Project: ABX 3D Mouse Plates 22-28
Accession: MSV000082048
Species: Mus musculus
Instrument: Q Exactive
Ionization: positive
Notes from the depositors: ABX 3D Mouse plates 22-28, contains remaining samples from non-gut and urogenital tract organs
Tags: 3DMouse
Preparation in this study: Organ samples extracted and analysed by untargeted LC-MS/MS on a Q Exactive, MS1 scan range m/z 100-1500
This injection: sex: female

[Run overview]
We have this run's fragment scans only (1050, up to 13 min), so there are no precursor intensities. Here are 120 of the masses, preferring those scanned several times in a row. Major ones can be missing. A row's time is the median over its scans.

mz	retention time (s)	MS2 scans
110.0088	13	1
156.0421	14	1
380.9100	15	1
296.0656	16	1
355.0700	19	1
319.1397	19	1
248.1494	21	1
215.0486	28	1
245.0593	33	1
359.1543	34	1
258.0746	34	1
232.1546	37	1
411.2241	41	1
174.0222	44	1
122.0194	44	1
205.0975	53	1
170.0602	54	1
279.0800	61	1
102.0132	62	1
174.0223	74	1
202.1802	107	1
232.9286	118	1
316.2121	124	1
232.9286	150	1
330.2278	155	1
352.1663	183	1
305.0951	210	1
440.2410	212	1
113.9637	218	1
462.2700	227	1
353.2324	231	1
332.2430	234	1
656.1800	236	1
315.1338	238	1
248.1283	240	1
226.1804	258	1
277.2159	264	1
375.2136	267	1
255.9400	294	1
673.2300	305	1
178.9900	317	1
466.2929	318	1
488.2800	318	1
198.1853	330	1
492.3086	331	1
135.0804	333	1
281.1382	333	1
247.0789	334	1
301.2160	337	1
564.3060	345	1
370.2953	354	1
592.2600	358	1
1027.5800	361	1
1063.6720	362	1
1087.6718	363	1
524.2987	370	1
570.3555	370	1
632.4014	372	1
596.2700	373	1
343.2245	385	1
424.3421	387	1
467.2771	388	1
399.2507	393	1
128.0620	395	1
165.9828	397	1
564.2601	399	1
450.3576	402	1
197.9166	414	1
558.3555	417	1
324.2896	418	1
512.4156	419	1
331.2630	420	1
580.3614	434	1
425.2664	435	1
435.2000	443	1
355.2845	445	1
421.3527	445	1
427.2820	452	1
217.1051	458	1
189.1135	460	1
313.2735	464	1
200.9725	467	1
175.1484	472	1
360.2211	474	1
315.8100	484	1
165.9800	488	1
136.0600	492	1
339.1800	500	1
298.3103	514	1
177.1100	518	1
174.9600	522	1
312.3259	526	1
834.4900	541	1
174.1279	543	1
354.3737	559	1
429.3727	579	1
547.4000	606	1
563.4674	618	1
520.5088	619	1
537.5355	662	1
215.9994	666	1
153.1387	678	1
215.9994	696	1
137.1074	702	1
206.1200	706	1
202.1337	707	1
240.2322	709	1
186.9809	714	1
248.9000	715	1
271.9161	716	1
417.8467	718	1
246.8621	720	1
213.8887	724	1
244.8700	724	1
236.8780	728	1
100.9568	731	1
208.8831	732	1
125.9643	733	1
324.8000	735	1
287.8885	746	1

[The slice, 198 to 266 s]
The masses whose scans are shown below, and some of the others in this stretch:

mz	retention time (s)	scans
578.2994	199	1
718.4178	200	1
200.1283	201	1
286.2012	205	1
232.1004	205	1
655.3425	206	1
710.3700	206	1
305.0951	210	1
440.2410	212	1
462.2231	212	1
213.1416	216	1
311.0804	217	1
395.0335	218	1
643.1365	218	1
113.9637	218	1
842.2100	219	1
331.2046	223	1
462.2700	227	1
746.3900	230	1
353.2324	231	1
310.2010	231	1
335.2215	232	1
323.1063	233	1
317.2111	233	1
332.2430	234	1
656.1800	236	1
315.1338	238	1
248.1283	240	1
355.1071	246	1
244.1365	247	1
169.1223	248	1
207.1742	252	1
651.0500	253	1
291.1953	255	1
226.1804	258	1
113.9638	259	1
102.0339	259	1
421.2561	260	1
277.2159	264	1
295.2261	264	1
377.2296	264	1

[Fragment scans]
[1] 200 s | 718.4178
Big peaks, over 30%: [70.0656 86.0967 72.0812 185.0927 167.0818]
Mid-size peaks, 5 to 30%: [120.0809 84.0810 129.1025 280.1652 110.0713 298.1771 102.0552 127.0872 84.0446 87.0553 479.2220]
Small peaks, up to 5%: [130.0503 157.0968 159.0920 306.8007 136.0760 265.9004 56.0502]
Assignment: Fragments with one fitting formula: 167.0818 C8H11N2O2+, 129.1025 C6H13N2O+, 127.0872 C6H11N2O+, 120.0809 C8H10N+, 110.0713 C5H8N3+, 102.0552 C4H8NO2+, 87.0553 C3H7N2O+, 86.0967 C5H12N+, 84.0810 C5H10N+, 84.0446 C4H6NO+, 72.0812 C4H10N+, 70.0656 C4H8N+. Commonly read as 120.0809 (phenylalanine immonium), 110.0713 (histidine immonium), 86.0967 (leucine or isoleucine immonium), though other structures fit. No formula scored well. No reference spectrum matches.

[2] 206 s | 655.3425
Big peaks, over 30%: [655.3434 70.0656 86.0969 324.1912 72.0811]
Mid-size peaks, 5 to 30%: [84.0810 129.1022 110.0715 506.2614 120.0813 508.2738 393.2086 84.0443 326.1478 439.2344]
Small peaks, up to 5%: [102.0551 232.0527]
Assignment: Likely formula C31H48N6O8 ([M+Na]+, ion C31H48N6NaO8+). This ion alone may not settle the call.
Assigned peaks: 70.0656: C4H8N+; 72.0811: C4H10N+; 84.0443: C4H6NO+; 84.0810: C5H10N+; 86.0969: C5H12N+; 102.0551: C4H8NO2+; 110.0715: C5H8N3+; 120.0813: C8H10N+; 129.1022: C6H13N2O+; 326.1478: C16H21N3NaO3+; 508.2738: C22H39N5NaO7+ (loss of C9H9NO); 655.3434: C31H48N6NaO8+ precursor

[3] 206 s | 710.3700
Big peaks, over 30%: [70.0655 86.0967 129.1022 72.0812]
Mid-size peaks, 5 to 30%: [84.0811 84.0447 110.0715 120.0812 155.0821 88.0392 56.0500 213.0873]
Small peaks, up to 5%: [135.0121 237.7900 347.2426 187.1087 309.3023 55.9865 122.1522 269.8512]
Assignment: Fragments with one fitting formula: 155.0821 C7H11N2O2+, 129.1022 C6H13N2O+, 120.0812 C8H10N+, 110.0715 C5H8N3+, 88.0392 C3H6NO2+, 86.0967 C5H12N+, 84.0811 C5H10N+, 84.0447 C4H6NO+, 72.0812 C4H10N+, 70.0655 C4H8N+, 56.0500 C3H6N+. Commonly read as 110.0715 (histidine immonium), 86.0967 (leucine or isoleucine immonium), 84.0811 (lysine or pipecolate immonium), though other structures fit. Tentative formulas, best first: C31H56N3O15+, score 0.11. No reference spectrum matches.

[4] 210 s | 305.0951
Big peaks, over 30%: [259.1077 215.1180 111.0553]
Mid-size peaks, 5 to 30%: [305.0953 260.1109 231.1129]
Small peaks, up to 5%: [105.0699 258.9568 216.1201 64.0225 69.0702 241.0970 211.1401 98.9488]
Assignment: Tentative formulas, best first: C15H17N2O3S+, score 0.82. The first would be C15H16N2O3S as [M+H]+. If C15H17N2O3S+: fragment formulas: 259.1077 C14H15N2O3+, 231.1129 C13H15N2O2+, 215.1180 C13H15N2O+, 111.0553 C5H7N2O+. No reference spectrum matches.

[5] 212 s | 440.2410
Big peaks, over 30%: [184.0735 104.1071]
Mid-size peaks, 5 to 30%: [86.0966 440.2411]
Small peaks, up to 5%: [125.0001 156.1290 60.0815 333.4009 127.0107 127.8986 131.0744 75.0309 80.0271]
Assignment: A weak lead: PC 11:0, C19H38NO8P, [M+H]+.
Assigned peaks: 86.0966: C5H12N+; 104.1071: C5H14NO+; 125.0001: C2H6O4P+; 184.0735: C5H15NO4P+; 440.2411: C19H39NO8P+ precursor

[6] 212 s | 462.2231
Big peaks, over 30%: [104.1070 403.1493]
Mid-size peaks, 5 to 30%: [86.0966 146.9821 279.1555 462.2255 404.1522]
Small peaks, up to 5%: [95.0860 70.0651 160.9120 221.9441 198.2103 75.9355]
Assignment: Elutes with scan 5, and together they fit one molecule, C19H38NO8P, as [M+H]+ there and [M+Na]+ here. Likely the lipid PC 11:0 (C19H38NO8P, [M+Na]+).
Assigned peaks: 86.0966: C5H12N+; 104.1070: C5H14NO+; 146.9821: C2H5NaO4P+; 403.1493: C16H29NaO8P+ (loss of C3H9N); 462.2255: C19H38NNaO8P+ precursor

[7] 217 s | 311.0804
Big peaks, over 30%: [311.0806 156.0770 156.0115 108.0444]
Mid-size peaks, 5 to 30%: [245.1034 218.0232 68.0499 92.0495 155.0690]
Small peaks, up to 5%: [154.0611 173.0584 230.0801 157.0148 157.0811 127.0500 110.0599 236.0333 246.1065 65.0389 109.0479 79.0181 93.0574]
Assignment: Sulfadimethoxine, C12H14N4O4S, [M+H]+, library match (level 2). SMILES COc1cc(NS(=O)(=O)c2ccc(N)cc2)nc(OC)n1 Could also be Sulfadoxine (COc1ncnc(NS(=O)(=O)c2ccc(N)cc2)c1OC). (Benzene and substituted derivatives).
Assigned peaks: 65.0389: C5H5+; 92.0495: C6H6N+; 108.0444: C6H6NO+; 110.0599: C6H8NO+; 127.0500: C5H7N2O2+ (loss of C7H8N2O2S); 154.0611: C6H8N3O2+ (loss of C6H7NO2S); 156.0115: C6H6NO2S+ (loss of C6H9N3O2); 156.0770: C6H10N3O2+ (loss of C6H5NO2S); 218.0232: C6H8N3O4S+ (loss of C6H7N); 245.1034: C12H13N4O2+ (loss of H2O2S); 311.0806: C12H15N4O4S+ precursor

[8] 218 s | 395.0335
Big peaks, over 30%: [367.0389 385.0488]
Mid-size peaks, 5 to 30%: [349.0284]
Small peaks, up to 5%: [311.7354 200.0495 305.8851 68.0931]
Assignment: Mass differences fit CO to 367.0389, CH2O2 to 349.0284. No formula scored well. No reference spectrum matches.

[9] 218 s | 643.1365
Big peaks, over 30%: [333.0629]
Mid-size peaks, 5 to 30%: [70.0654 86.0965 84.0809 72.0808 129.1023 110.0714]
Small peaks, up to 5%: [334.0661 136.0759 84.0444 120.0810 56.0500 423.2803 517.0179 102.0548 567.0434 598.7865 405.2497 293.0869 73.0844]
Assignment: Appears at about the same time as scan 7, and the two masses fit one molecule, C12H14N4O4S, as [M+H]+ there and [2M+Na]+ here. Likely Sulfadimethoxine, COc1cc(NS(=O)(=O)c2ccc(N)cc2)nc(OC)n1 (C12H14N4O4S, [2M+Na]+). Class: Benzene and substituted derivatives. This ion alone may not settle the call.
Assigned peaks: 70.0654: C4H8N+; 72.0808: C4H10N+; 84.0809: C5H10N+; 86.0965: C5H12N+; 110.0714: C5H8N3+; 129.1023: C6H13N2O+

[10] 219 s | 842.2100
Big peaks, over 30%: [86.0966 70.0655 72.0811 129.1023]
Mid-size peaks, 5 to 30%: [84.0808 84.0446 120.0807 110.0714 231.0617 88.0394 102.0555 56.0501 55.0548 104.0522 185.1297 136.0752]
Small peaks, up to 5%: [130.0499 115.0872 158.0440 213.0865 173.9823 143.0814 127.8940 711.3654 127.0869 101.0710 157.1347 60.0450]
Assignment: Fragments with one fitting formula: 129.1023 C6H13N2O+, 120.0807 C8H10N+, 110.0714 C5H8N3+, 102.0555 C4H8NO2+, 88.0394 C3H6NO2+, 86.0966 C5H12N+, 84.0808 C5H10N+, 84.0446 C4H6NO+, 72.0811 C4H10N+, 70.0655 C4H8N+, 56.0501 C3H6N+, 55.0548 C4H7+. Commonly read as 120.0807 (phenylalanine immonium), 110.0714 (histidine immonium), 86.0966 (leucine or isoleucine immonium), though other structures fit. No formula scored well. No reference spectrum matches.

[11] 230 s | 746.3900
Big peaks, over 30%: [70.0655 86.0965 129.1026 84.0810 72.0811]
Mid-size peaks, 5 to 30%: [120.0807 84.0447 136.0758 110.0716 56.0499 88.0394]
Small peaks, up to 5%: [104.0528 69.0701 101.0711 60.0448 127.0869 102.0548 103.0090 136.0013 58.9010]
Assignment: Fragments with one fitting formula: 136.0758 C8H10NO+, 129.1026 C6H13N2O+, 120.0807 C8H10N+, 110.0716 C5H8N3+, 88.0394 C3H6NO2+, 86.0965 C5H12N+, 84.0810 C5H10N+, 84.0447 C4H6NO+, 72.0811 C4H10N+, 70.0655 C4H8N+, 56.0499 C3H6N+. Commonly read as 136.0758 (tyrosine immonium), 120.0807 (phenylalanine immonium), 86.0965 (leucine or isoleucine immonium), though other structures fit. No formula scored well. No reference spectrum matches.

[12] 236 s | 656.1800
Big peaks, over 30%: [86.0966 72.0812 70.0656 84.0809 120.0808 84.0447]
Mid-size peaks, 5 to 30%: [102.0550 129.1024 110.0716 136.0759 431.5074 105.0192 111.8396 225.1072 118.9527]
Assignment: Fragments with one fitting formula: 136.0759 C8H10NO+, 129.1024 C6H13N2O+, 120.0808 C8H10N+, 110.0716 C5H8N3+, 102.0550 C4H8NO2+, 86.0966 C5H12N+, 84.0809 C5H10N+, 84.0447 C4H6NO+, 72.0812 C4H10N+, 70.0656 C4H8N+. Commonly read as 120.0808 (phenylalanine immonium), 110.0716 (histidine immonium), 86.0966 (leucine or isoleucine immonium), though other structures fit. No formula scored well. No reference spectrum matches.

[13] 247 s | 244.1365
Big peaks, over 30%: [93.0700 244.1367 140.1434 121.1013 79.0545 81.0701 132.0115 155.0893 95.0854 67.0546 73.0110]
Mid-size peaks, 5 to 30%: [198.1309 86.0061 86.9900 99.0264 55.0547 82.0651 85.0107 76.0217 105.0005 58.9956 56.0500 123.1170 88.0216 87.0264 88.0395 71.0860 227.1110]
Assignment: The ion is C12H22NO2S+. Class: Carboxylic acids and derivatives.
Assigned peaks: 55.0547: C4H7+ (loss of C8H15NO2S); 56.0500: C3H6N+ (loss of C9H16O2S); 58.9956: C2H3S+ (loss of C10H19NO2); 67.0546: C5H7+ (loss of C7H15NO2S); 71.0860: C5H11+ (loss of C7H11NO2S); 73.0110: C3H5S+ (loss of C9H17NO2); 76.0217: C2H6NS+ (loss of C10H16O2); 79.0545: C6H7+ (loss of C6H15NO2S); 81.0701: C6H9+ (loss of C6H13NO2S); 82.0651: C5H8N+ (loss of C7H14O2S); 85.0107: C4H5S+ (loss of C8H17NO2); 86.0061: C3H4NS+ (loss of C9H18O2); 86.9900: C3H3OS+ (loss of C9H19NO); 87.0264: C4H7S+ (loss of C8H15NO2); 88.0216: C3H6NS+ (loss of C9H16O2); 88.0395: C3H6NO2+ (loss of C9H16S); 93.0700: C7H9+ (loss of C5H13NO2S); 95.0854: C7H11+ (loss of C5H11NO2S); 99.0264: C5H7S+ (loss of C7H15NO2); 105.0005: C3H5O2S+ (loss of C9H17N); 121.1013: C9H13+ (loss of C3H9NO2S); 123.1170: C9H15+ (loss of C3H7NO2S); 132.0115: C4H6NO2S+ (loss of C8H16); 140.1434: C9H18N+ (loss of C3H4O2S); 155.0893: C9H15S+ (loss of C3H7NO2); 198.1309: C11H20NS+ (loss of CH2O2); 227.1110: C12H19O2S+ (loss of NH3); 244.1367: C12H22NO2S+ precursor

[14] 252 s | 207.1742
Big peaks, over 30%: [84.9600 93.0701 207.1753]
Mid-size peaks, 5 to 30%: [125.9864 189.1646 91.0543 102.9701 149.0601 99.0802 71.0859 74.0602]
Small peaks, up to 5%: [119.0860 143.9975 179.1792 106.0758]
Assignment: The ion is C14H23O+.

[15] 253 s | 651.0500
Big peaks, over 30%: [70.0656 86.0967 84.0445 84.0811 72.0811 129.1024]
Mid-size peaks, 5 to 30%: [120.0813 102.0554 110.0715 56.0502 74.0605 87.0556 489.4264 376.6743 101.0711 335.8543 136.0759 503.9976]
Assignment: Fragments with one fitting formula: 136.0759 C8H10NO+, 129.1024 C6H13N2O+, 120.0813 C8H10N+, 110.0715 C5H8N3+, 102.0554 C4H8NO2+, 101.0711 C4H9N2O+, 87.0556 C3H7N2O+, 86.0967 C5H12N+, 84.0811 C5H10N+, 84.0445 C4H6NO+, 74.0605 C3H8NO+, 72.0811 C4H10N+, 70.0656 C4H8N+, 56.0502 C3H6N+. Commonly read as 120.0813 (phenylalanine immonium), 110.0715 (histidine immonium), 86.0967 (leucine or isoleucine immonium), though other structures fit. No formula scored well. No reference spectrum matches.

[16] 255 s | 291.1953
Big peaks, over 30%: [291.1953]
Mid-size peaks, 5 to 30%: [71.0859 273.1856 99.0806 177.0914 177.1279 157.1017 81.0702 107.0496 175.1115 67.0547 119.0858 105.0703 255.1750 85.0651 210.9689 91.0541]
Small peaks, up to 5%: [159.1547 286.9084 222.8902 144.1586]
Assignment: Ion formula probably C18H27O3+.
Assigned peaks: 67.0547: C5H7+; 71.0859: C5H11+; 81.0702: C6H9+; 85.0651: C5H9O+; 91.0541: C7H7+; 99.0806: C6H11O+ (loss of C12H16O2); 105.0703: C8H9+ (loss of C10H18O3); 107.0496: C7H7O+ (loss of C11H20O2); 119.0858: C9H11+ (loss of C9H16O3); 157.1017: C12H13+ (loss of C6H14O3); 175.1115: C12H15O+ (loss of C6H12O2); 177.0914: C11H13O2+ (loss of C7H14O); 177.1279: C12H17O+ (loss of C6H10O2); 255.1750: C18H23O+ (loss of 2 H2O); 273.1856: C18H25O2+ (loss of H2O); 291.1953: C18H27O3+ precursor

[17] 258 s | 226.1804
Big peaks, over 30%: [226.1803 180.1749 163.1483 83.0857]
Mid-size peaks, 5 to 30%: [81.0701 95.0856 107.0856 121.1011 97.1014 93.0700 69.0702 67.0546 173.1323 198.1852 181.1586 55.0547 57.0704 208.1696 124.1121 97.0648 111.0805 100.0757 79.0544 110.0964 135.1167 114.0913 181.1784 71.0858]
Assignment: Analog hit: FA 13:1;O2 | [M+H-H2O]+ | delta -0.9840 | +HN -O. Ion formula C13H24NO2+. Probably O replaced by NH (such as acid to amide); the site is not known. Treat the relationship as a lead only.
Assigned peaks: 55.0547: C4H7+ (loss of C9H17NO2); 57.0704: C4H9+ (loss of C9H15NO2); 67.0546: C5H7+ (loss of C8H17NO2); 69.0702: C5H9+ (loss of C8H15NO2); 71.0858: C5H11+ (loss of C8H13NO2); 79.0544: C6H7+ (loss of C7H17NO2); 81.0701: C6H9+ (loss of C7H15NO2); 83.0857: C6H11+ (loss of C7H13NO2); 93.0700: C7H9+ (loss of C6H15NO2); 95.0856: C7H11+ (loss of C6H13NO2); 97.0648: C6H9O+ (loss of C7H15NO); 97.1014: C7H13+ (loss of C6H11NO2); 100.0757: C5H10NO+ (loss of C8H14O); 107.0856: C8H11+ (loss of C5H13NO2); 110.0964: C7H12N+ (loss of C6H12O2); 111.0805: C7H11O+ (loss of C6H13NO); 114.0913: C6H12NO+ (loss of C7H12O); 121.1011: C9H13+ (loss of C4H11NO2); 124.1121: C8H14N+ (loss of C5H10O2); 135.1167: C10H15+ (loss of C3H9NO2); 163.1483: C12H19+ (loss of CH5NO2); 180.1749: C12H22N+ (loss of CH2O2); 181.1586: C12H21O+ (loss of CH3NO); 226.1803: C13H24NO2+ precursor

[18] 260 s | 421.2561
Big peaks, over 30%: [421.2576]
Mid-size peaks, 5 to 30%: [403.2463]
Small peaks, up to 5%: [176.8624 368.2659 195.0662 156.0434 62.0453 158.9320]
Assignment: Ion formula probably C22H38NaO6+.
Assigned peaks: 195.0662: C10H11O4+; 403.2463: C22H36NaO5+ (loss of H2O); 421.2576: C22H38NaO6+ precursor

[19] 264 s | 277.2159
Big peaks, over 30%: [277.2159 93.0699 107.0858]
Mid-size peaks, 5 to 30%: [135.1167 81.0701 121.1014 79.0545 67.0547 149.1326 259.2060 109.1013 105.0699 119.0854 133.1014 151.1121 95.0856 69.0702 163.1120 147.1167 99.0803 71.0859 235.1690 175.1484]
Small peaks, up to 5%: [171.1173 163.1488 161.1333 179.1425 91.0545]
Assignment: The ion is C18H29O2+.
Assigned peaks: 67.0547: C5H7+; 69.0702: C5H9+; 71.0859: C5H11+; 79.0545: C6H7+ (loss of C12H22O2); 81.0701: C6H9+ (loss of C12H20O2); 91.0545: C7H7+ (loss of C11H22O2); 93.0699: C7H9+ (loss of C11H20O2); 95.0856: C7H11+ (loss of C11H18O2); 99.0803: C6H11O+ (loss of C12H18O); 105.0699: C8H9+ (loss of C10H20O2); 107.0858: C8H11+ (loss of C10H18O2); 109.1013: C8H13+ (loss of C10H16O2); 119.0854: C9H11+ (loss of C9H18O2); 121.1014: C9H13+ (loss of C9H16O2); 133.1014: C10H13+ (loss of C8H16O2); 135.1167: C10H15+ (loss of C8H14O2); 147.1167: C11H15+ (loss of C7H14O2); 149.1326: C11H17+ (loss of C7H12O2); 151.1121: C10H15O+ (loss of C8H14O); 161.1333: C12H17+ (loss of C6H12O2); 163.1120: C11H15O+ (loss of C7H14O); 163.1488: C12H19+ (loss of C6H10O2); 175.1484: C13H19+ (loss of C5H10O2); 179.1425: C12H19O+ (loss of C6H10O); 235.1690: C15H23O2+ (loss of C3H6); 259.2060: C18H27O+ (loss of H2O); 277.2159: C18H29O2+ precursor

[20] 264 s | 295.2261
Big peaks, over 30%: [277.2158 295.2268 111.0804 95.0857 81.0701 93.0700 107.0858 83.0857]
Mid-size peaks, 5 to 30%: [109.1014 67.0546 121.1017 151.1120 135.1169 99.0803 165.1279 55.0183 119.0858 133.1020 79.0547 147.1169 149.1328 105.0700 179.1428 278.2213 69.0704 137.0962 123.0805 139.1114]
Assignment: The ion is C18H31O3+.
Assigned peaks: 55.0183: C3H3O+; 67.0546: C5H7+; 69.0704: C5H9+; 79.0547: C6H7+; 81.0701: C6H9+; 83.0857: C6H11+; 93.0700: C7H9+; 95.0857: C7H11+; 99.0803: C6H11O+ (loss of C12H20O2); 105.0700: C8H9+ (loss of C10H22O3); 107.0858: C8H11+ (loss of C10H20O3); 109.1014: C8H13+ (loss of C10H18O3); 111.0804: C7H11O+ (loss of C11H20O2); 119.0858: C9H11+ (loss of C9H20O3); 121.1017: C9H13+ (loss of C9H18O3); 123.0805: C8H11O+ (loss of C10H20O2); 133.1020: C10H13+ (loss of C8H18O3); 135.1169: C10H15+ (loss of C8H16O3); 137.0962: C9H13O+ (loss of C9H18O2); 139.1114: C9H15O+ (loss of C9H16O2); 147.1169: C11H15+ (loss of C7H16O3); 149.1328: C11H17+ (loss of C7H14O3); 151.1120: C10H15O+ (loss of C8H16O2); 165.1279: C11H17O+ (loss of C7H14O2); 179.1428: C12H19O+ (loss of C6H12O2); 277.2158: C18H29O2+ (loss of H2O); 295.2268: C18H31O3+ precursor

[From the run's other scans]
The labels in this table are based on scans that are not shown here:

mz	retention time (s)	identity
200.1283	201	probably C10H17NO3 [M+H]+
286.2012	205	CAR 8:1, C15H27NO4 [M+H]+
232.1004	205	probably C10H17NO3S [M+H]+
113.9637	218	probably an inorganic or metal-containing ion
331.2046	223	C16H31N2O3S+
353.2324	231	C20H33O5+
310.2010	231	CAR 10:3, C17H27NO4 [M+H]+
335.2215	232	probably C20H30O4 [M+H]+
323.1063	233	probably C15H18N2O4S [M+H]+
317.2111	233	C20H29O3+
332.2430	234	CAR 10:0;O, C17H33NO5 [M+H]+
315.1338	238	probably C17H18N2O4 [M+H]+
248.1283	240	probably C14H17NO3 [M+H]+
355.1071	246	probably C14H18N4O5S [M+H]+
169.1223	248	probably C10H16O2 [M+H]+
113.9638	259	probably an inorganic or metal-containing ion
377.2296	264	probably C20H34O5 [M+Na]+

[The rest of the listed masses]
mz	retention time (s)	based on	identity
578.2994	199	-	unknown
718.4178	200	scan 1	unknown
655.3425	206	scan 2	probably C31H48N6O8 [M+Na]+
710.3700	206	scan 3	unknown
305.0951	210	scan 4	unknown
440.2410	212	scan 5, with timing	probably [M+H]+ of the molecule that gives 462.2231 (likely PC 11:0)
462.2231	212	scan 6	likely PC 11:0, C19H38NO8P [M+Na]+
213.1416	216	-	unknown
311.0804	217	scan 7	putatively Sulfadimethoxine or an isomer, C12H14N4O4S [M+H]+, often an added standard
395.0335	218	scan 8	unknown
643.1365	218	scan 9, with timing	probably [2M+Na]+ of the molecule that gives 311.0804 (putatively Sulfadimethoxine or an isomer), often an added standard
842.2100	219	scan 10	unknown
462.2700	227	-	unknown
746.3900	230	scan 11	unknown
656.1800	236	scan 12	unknown
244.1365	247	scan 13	C12H22NO2S+
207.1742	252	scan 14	probably C14H23O+
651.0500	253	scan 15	unknown
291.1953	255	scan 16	tentatively C18H27O3+
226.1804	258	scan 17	C13H24NO2+
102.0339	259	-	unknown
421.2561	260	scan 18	tentatively C22H38NaO6+
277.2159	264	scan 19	C18H29O2+
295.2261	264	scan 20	C18H31O3+

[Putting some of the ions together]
- At 212 s, 2 masses probably come from one molecule, likely PC 11:0 (C19H38NO8P): 462.2231 [M+Na]+ and 440.2410 [M+H]+.
- At 217 s, 2 masses probably come from one molecule, putatively Sulfadimethoxine or an isomer (C12H14N4O4S), often an added standard: 311.0804 [M+H]+ and 643.1365 [2M+Na]+.